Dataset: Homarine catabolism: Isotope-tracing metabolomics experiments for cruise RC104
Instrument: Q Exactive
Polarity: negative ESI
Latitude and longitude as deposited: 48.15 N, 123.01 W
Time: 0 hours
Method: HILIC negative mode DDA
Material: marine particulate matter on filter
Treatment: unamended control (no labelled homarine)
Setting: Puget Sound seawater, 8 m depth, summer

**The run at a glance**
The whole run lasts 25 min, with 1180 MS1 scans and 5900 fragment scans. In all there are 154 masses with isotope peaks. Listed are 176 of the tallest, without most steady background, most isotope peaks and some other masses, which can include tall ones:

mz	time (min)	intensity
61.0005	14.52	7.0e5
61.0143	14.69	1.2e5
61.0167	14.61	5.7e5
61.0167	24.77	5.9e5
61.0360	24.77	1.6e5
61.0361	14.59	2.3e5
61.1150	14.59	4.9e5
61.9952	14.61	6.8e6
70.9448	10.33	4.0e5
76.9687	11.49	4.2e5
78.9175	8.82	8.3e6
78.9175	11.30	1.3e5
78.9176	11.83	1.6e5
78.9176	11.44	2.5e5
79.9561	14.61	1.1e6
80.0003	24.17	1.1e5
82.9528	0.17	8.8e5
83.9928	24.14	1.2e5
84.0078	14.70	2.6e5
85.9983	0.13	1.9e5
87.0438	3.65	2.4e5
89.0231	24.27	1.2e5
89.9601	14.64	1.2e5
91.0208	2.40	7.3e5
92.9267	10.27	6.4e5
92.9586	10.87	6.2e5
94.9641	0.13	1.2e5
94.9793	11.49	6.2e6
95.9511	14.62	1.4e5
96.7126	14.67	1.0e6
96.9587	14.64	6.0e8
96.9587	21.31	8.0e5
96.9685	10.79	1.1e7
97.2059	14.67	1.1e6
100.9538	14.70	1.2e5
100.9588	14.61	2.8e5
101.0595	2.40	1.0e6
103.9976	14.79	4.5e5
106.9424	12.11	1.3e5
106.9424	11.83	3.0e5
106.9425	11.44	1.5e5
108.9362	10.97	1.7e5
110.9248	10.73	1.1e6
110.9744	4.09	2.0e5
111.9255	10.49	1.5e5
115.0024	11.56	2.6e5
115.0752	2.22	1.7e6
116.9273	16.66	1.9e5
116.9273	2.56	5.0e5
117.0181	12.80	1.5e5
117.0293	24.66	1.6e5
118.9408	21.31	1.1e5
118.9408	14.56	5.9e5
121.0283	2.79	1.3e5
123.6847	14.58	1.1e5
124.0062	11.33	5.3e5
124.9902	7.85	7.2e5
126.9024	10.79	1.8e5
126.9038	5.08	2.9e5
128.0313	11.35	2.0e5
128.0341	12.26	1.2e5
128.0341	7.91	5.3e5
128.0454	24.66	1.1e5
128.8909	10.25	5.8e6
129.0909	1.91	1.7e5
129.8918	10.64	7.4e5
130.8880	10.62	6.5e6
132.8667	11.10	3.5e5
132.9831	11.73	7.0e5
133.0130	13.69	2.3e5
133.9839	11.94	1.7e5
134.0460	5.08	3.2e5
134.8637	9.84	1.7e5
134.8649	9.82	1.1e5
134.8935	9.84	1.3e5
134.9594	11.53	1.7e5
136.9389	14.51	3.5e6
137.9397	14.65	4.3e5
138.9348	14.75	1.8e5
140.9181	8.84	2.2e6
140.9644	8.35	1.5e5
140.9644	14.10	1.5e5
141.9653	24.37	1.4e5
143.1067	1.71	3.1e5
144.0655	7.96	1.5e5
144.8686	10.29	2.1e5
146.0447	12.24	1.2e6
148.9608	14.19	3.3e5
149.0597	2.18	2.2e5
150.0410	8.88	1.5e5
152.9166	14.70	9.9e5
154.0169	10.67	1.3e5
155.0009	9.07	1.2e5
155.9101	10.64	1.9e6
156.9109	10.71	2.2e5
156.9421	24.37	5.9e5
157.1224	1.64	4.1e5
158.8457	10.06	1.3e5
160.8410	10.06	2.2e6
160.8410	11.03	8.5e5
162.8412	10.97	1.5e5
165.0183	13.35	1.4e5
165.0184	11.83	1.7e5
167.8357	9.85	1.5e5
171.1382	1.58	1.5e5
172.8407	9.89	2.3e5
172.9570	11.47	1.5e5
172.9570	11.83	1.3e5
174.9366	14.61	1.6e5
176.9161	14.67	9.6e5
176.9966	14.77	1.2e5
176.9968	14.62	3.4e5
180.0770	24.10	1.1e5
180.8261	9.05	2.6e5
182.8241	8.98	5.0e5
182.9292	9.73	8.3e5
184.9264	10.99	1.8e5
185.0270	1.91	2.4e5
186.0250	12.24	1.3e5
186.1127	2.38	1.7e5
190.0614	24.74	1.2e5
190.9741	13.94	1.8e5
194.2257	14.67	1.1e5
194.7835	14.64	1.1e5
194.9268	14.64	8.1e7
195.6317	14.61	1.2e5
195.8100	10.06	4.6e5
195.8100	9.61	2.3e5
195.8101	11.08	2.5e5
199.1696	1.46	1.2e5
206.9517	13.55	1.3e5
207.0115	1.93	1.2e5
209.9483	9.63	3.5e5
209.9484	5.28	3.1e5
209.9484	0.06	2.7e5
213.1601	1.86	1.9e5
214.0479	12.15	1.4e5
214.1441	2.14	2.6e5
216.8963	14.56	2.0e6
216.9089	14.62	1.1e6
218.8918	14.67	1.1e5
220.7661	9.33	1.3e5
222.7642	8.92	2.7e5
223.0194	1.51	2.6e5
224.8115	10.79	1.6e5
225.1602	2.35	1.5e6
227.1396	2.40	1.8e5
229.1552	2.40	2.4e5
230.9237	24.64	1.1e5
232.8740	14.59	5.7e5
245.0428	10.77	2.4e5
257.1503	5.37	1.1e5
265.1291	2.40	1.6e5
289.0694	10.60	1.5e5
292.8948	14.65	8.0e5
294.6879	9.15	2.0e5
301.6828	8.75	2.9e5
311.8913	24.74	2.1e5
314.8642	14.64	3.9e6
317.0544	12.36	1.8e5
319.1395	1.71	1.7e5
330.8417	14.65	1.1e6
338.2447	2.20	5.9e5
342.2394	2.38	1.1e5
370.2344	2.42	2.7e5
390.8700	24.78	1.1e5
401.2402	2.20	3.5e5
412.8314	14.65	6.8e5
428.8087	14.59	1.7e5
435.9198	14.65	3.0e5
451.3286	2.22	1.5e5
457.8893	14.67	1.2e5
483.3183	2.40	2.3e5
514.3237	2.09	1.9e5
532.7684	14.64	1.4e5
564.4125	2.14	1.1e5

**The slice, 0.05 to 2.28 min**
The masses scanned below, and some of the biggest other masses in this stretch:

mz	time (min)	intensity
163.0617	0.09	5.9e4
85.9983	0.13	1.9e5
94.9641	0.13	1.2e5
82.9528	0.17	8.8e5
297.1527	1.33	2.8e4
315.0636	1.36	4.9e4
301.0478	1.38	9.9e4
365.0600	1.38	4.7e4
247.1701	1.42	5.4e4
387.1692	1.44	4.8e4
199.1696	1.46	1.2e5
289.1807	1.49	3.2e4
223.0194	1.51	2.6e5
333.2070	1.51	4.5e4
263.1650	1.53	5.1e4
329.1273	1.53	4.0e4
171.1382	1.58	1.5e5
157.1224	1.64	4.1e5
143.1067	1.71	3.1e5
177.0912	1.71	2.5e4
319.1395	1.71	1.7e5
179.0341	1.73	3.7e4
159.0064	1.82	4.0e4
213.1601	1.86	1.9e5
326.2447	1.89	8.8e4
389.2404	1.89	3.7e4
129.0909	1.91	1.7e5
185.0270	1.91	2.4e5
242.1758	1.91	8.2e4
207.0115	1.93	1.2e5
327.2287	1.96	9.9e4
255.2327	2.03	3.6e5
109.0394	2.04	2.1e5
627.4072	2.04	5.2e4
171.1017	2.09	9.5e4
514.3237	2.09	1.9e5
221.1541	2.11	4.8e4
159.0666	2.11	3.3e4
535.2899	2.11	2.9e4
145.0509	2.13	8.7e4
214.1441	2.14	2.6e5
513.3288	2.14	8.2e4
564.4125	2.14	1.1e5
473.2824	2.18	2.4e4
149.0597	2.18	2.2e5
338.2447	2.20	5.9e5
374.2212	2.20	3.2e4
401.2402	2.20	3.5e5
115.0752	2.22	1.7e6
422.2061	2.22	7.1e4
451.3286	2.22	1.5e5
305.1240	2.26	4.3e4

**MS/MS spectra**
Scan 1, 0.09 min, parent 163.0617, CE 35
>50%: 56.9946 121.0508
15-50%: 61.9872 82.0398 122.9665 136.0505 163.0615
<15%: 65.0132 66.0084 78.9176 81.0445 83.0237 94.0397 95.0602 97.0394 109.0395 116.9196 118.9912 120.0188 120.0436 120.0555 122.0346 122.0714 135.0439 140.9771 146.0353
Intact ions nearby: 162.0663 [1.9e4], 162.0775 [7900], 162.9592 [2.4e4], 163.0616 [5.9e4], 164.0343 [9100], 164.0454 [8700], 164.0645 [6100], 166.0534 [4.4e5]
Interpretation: Ion formula probably C7H7N4O-. Another ion of the same compound would help confirm this.

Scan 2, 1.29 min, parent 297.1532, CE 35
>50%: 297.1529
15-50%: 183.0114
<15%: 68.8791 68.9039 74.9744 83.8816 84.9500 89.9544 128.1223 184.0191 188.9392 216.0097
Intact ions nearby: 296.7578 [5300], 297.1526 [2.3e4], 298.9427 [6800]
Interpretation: Likely metal adduct ion.

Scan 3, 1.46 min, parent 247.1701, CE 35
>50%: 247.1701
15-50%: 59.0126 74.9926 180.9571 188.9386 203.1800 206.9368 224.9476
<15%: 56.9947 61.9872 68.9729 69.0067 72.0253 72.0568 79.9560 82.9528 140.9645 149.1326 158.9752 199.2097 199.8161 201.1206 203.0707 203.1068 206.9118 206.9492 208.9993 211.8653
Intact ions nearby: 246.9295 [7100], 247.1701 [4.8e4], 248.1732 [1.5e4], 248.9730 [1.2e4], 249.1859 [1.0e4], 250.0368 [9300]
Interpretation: The ion is C16H23O2-.

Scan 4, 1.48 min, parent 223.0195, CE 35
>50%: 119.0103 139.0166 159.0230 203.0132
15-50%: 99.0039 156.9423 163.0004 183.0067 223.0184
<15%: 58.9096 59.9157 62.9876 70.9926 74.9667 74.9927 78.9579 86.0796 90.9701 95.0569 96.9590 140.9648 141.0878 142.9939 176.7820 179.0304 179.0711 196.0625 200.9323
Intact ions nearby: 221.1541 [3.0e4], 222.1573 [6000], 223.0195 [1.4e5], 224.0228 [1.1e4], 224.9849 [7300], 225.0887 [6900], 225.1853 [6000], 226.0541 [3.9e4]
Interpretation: Ion formula probably C6H5F6O2-.

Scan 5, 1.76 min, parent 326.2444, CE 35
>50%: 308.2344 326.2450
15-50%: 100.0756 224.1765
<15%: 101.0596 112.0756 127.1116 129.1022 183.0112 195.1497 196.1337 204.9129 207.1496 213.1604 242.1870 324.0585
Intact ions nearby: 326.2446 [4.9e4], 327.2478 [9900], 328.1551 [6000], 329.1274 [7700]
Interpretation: C17H32N3O3-; most likely C17H33N3O3 as [M-H]-. No structure assigned.
Peaks: m/z 224.1765 C12H22N3O-; m/z 308.2344 C17H30N3O2-; m/z 326.2450 C17H32N3O3- precursor

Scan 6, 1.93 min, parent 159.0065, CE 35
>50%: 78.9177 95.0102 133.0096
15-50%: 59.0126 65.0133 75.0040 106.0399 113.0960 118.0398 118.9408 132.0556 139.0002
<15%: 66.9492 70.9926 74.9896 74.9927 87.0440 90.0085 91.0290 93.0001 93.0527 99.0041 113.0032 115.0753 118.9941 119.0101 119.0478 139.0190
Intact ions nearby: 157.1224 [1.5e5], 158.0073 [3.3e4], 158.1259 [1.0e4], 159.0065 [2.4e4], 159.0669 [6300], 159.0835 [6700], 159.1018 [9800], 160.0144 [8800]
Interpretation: Ion formula probably C7H4NaO3-. Another ion of the same compound would help confirm this. Much of the strong signal is not assigned to this ion.

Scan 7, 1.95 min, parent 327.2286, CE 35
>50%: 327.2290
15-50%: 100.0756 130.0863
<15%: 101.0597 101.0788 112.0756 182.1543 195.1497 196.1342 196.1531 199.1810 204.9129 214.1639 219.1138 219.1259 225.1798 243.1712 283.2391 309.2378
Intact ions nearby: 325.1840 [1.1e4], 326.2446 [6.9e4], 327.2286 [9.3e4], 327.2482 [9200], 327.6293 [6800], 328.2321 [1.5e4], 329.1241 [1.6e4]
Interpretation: C17H31N2O4-; most likely C17H32N2O4 as [M-H]-. No structure assigned.

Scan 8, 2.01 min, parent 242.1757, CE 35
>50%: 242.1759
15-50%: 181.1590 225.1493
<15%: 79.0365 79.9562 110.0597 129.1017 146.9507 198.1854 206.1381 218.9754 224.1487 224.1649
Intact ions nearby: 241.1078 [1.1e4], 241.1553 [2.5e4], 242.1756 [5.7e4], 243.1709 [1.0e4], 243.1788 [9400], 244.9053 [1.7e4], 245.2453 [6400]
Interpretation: The ion is C13H24NO3-.

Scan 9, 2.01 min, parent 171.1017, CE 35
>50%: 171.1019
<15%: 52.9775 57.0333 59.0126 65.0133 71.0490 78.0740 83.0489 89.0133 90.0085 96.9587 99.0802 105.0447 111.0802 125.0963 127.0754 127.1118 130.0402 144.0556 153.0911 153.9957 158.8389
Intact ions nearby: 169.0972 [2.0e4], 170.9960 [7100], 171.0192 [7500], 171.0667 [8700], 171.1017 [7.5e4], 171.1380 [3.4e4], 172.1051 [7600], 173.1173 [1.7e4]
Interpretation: Neutral losses: H2O to 153.0911, CO2 to 127.1118, CH2O2 to 125.0963, C2H4O2 to 111.0802.

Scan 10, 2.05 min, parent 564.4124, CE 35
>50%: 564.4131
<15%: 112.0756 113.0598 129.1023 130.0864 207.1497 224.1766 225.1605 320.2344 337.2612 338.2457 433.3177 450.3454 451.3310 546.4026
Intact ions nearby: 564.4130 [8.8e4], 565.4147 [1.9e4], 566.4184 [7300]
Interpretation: Ion formula probably C30H54N5O5-.
Peaks: m/z 207.1497 C10H17N5-•; m/z 224.1766 C12H22N3O-; m/z 320.2344 C18H30N3O2-; m/z 337.2612 C18H33N4O2-; m/z 338.2457 C18H32N3O3-; m/z 450.3454 C24H44N5O3-; m/z 451.3310 C24H43N4O4-; m/z 546.4026 C30H52N5O4-; m/z 564.4131 C30H54N5O5- precursor

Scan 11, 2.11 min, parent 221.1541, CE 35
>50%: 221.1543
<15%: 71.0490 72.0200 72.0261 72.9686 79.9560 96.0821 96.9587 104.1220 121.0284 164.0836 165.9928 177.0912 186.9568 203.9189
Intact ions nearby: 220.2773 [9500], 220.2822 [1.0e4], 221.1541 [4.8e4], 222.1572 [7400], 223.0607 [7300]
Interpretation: Ion formula probably C14H21O2-. This scan alone may not settle the call.

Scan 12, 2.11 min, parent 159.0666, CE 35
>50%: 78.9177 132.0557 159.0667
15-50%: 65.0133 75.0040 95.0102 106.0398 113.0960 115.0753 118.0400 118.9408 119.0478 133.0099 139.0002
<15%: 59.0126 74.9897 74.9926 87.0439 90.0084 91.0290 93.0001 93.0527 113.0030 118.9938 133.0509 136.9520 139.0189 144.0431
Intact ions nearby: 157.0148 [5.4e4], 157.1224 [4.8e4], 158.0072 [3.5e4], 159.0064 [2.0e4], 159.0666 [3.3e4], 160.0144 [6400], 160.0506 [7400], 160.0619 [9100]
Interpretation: Neutral losses: HCN to 132.0557. Fragments with one fitting formula: 133.0509 C5H9O4-.

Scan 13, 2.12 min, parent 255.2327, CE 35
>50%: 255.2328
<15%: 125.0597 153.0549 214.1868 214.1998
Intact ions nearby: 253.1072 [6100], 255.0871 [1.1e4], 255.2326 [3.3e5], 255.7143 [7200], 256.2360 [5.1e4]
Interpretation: The ion is C16H31O2-.

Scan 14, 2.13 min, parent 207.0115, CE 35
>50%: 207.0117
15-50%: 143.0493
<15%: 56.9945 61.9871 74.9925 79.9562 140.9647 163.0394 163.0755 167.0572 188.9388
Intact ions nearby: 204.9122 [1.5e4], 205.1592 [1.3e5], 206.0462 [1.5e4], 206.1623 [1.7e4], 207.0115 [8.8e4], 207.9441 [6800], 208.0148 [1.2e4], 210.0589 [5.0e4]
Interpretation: Tentatively 2-Naphthalenesulfonic acid, O=S(=O)(O)c1ccc2ccccc2c1 (C10H8O3S, [M-H]-).

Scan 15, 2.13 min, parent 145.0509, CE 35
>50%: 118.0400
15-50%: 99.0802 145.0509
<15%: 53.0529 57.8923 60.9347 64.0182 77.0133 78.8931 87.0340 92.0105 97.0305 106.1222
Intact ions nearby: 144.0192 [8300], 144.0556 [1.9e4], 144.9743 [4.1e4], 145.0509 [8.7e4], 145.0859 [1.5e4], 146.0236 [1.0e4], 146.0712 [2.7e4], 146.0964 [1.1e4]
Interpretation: The ion is C6H9O4-. This scan alone may not settle the call. Much of the strong signal is not assigned to this ion.

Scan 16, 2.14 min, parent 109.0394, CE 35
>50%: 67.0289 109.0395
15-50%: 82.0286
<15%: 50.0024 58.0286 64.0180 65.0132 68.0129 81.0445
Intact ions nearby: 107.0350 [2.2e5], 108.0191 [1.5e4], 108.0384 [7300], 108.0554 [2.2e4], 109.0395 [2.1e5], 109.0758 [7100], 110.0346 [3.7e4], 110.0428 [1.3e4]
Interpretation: Neutral losses: HCN to 82.0286, C2H2O to 67.0289.

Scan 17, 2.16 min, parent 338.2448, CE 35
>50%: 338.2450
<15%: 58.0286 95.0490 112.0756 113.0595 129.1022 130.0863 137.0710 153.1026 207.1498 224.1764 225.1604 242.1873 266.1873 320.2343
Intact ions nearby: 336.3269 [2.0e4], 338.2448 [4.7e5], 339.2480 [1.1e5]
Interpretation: C18H32N3O3-; most likely C18H33N3O3 as [M-H]-. No structure assigned.

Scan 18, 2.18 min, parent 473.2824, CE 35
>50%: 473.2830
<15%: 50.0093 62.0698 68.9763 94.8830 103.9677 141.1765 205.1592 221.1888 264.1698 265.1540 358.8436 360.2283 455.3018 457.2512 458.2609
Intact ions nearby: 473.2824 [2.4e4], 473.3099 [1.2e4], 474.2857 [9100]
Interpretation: Ion formula probably C28H42O4P-.

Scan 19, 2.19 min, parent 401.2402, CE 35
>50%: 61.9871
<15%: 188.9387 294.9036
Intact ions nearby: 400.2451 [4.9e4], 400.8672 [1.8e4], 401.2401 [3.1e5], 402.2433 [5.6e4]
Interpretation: Comes out with scan 17, and together they fit one molecule, C18H33N3O3, as [M-H]- there and [M+NO3]- here. So this ion is probably C18H33N4O6-.

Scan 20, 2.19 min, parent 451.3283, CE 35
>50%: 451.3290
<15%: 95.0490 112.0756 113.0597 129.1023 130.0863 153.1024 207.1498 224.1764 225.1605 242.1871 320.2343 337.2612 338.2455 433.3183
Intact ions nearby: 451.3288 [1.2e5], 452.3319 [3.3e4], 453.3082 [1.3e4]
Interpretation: The ion is C24H43N4O4-.
Peaks: m/z 225.1605 C12H21N2O2-; m/z 242.1871 C12H24N3O2-; m/z 320.2343 C18H30N3O2-; m/z 337.2612 C18H33N4O2-; m/z 338.2455 C18H32N3O3-; m/z 433.3183 C24H41N4O3-; m/z 451.3290 C24H43N4O4- precursor

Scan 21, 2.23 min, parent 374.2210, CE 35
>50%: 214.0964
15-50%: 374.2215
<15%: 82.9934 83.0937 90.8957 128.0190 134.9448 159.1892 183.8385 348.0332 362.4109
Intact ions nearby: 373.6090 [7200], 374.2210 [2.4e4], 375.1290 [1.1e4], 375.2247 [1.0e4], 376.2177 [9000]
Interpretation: Elutes with scan 17, and together they fit one molecule, C18H33N3O3, as [M-H]- there and [M+Cl]- here. That would make the ion C18H33ClN3O3-.
Peaks: m/z 214.0964 C6H17ClN3O3-; m/z 374.2215 C18H33ClN3O3- precursor

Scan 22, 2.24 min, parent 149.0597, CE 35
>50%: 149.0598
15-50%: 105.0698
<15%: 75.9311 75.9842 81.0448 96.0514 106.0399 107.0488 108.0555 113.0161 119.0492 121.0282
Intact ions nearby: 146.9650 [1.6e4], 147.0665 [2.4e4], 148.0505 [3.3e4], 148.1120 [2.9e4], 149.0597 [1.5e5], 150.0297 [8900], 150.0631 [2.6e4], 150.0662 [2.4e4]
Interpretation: Neutral losses: C2H4 to 121.0282, CH2O to 119.0492, C2H2O to 107.0488, CO2 to 105.0698.

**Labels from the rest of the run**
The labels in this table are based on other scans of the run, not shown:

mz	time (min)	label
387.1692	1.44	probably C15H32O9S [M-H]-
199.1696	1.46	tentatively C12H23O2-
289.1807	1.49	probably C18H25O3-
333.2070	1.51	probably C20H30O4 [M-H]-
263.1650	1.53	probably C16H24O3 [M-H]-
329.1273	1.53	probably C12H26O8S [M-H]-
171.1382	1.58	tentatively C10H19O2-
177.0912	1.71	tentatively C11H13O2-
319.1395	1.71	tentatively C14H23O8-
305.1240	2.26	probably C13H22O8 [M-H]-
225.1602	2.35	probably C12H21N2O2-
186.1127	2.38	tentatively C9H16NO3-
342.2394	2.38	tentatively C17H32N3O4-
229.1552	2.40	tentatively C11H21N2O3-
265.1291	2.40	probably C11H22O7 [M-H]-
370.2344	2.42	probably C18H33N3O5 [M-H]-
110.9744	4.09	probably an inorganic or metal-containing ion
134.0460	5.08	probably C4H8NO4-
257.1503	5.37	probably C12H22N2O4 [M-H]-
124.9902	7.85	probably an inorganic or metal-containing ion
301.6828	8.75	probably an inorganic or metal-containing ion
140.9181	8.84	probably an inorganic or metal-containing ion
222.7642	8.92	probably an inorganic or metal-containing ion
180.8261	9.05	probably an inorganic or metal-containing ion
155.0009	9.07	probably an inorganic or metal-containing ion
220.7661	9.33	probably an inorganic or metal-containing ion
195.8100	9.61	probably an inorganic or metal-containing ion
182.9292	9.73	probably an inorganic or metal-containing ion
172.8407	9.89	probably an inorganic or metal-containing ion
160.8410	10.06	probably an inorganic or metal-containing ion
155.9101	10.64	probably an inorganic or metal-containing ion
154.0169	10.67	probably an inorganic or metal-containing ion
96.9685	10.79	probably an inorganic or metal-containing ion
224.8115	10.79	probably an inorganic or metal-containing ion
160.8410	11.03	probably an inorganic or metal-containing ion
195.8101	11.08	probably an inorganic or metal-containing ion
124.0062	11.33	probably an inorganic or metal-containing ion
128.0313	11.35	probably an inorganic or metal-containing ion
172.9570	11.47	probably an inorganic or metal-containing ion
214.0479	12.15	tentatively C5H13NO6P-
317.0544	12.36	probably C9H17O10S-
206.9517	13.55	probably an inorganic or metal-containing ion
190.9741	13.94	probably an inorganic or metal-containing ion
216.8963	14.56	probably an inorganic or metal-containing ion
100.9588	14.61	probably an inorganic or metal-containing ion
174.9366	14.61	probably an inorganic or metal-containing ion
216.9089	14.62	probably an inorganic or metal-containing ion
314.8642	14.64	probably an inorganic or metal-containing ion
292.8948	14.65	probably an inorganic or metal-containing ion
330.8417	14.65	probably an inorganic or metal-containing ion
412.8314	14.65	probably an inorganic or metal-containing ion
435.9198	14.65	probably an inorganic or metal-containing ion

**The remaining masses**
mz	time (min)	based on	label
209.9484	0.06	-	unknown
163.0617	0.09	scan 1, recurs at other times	tentatively C7H7N4O- (perhaps background, or a peak's tail)
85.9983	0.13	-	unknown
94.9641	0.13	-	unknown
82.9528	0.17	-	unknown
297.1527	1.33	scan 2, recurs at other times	probably a metal adduct ion (perhaps background, or a peak's tail)
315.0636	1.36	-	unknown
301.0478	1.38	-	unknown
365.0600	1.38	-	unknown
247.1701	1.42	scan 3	probably C16H23O2-
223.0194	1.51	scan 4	tentatively C6H5F6O2-
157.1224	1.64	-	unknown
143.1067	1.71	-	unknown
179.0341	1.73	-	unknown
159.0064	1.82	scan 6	tentatively C7H4NaO3- (the spectrum may be mixed)
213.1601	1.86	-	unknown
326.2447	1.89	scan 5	probably C17H33N3O3 [M-H]-
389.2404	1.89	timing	probably [M+NO3]- of the molecule that gives 326.2447 (C17H33N3O3)
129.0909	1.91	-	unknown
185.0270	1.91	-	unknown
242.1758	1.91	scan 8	probably C13H24NO3-
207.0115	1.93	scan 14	tentatively 2-Naphthalenesulfonic acid, C10H8O3S [M-H]-, usually a lab contaminant
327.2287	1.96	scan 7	probably C17H32N2O4 [M-H]-
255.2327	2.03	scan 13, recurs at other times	probably C16H31O2- (perhaps background, or a peak's tail)
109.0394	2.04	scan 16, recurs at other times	unknown (perhaps background, or a peak's tail)
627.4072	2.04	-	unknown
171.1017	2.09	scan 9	unknown
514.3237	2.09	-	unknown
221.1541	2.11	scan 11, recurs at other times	tentatively C14H21O2- (perhaps background, or a peak's tail)
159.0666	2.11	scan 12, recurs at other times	unknown (perhaps background, or a peak's tail)
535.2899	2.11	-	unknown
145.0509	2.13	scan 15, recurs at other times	probably C6H9O4- (the spectrum may be mixed) (perhaps background, or a peak's tail)
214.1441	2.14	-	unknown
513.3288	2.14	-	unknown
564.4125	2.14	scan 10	tentatively C30H54N5O5-
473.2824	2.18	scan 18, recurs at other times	tentatively C28H42O4P- (perhaps background, or a peak's tail)
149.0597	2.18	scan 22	unknown
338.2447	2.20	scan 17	probably C18H33N3O3 [M-H]-
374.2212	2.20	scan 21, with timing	probably [M+Cl]- of the molecule that gives 338.2447 (C18H33N3O3)
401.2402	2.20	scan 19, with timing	probably [M+NO3]- of the molecule that gives 338.2447 (C18H33N3O3)
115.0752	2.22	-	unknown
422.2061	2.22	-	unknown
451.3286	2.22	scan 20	C24H43N4O4-
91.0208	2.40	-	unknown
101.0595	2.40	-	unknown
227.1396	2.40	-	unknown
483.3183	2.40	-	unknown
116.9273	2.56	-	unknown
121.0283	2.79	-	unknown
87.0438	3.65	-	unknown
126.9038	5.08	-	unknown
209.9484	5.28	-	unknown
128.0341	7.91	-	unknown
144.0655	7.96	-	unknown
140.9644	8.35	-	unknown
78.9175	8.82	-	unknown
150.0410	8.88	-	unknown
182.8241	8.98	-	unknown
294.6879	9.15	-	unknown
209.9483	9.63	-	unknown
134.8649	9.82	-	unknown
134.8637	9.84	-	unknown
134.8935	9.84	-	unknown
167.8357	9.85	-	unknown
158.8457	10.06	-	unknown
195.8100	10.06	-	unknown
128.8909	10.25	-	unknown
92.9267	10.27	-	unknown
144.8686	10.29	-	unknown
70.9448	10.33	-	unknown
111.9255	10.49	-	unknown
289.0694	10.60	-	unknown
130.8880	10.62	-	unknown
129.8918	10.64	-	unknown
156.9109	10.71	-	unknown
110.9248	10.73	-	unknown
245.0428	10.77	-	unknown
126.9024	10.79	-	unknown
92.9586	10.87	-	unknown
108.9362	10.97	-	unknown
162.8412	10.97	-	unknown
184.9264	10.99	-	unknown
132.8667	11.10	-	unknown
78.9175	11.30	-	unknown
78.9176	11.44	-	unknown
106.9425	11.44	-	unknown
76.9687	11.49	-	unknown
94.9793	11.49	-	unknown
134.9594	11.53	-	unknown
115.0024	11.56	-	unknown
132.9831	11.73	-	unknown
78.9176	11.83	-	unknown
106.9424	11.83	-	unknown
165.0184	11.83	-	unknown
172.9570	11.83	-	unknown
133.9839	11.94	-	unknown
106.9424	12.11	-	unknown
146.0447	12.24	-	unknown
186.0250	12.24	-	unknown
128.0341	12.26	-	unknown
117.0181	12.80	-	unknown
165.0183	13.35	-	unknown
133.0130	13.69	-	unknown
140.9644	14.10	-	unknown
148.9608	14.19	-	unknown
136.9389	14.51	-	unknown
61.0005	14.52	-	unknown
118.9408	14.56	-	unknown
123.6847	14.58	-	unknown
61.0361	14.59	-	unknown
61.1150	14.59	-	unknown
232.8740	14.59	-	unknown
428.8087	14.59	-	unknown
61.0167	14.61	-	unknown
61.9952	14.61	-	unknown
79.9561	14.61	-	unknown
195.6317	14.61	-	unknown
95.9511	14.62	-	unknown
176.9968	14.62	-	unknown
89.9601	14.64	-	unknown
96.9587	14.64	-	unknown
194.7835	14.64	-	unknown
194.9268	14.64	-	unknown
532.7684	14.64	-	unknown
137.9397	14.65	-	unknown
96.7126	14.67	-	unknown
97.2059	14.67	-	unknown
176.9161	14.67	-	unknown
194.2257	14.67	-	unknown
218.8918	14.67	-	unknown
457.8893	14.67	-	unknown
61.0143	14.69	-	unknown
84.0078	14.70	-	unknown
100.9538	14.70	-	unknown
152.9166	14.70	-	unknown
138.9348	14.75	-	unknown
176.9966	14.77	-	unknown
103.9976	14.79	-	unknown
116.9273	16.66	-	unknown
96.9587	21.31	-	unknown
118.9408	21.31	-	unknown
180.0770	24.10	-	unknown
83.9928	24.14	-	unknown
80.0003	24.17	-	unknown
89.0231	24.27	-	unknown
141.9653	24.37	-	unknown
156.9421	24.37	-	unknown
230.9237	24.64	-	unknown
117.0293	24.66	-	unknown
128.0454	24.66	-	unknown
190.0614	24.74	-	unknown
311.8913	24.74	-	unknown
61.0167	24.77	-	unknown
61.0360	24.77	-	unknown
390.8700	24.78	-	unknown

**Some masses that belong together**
- At 1.89 min, 2 masses probably come from one molecule, C17H33N3O3: 326.2447 [M-H]- and 389.2404 [M+NO3]-.
- At 2.20 min, 3 masses probably come from one molecule, C18H33N3O3: 338.2447 [M-H]-, 374.2212 [M+Cl]- and 401.2402 [M+NO3]-.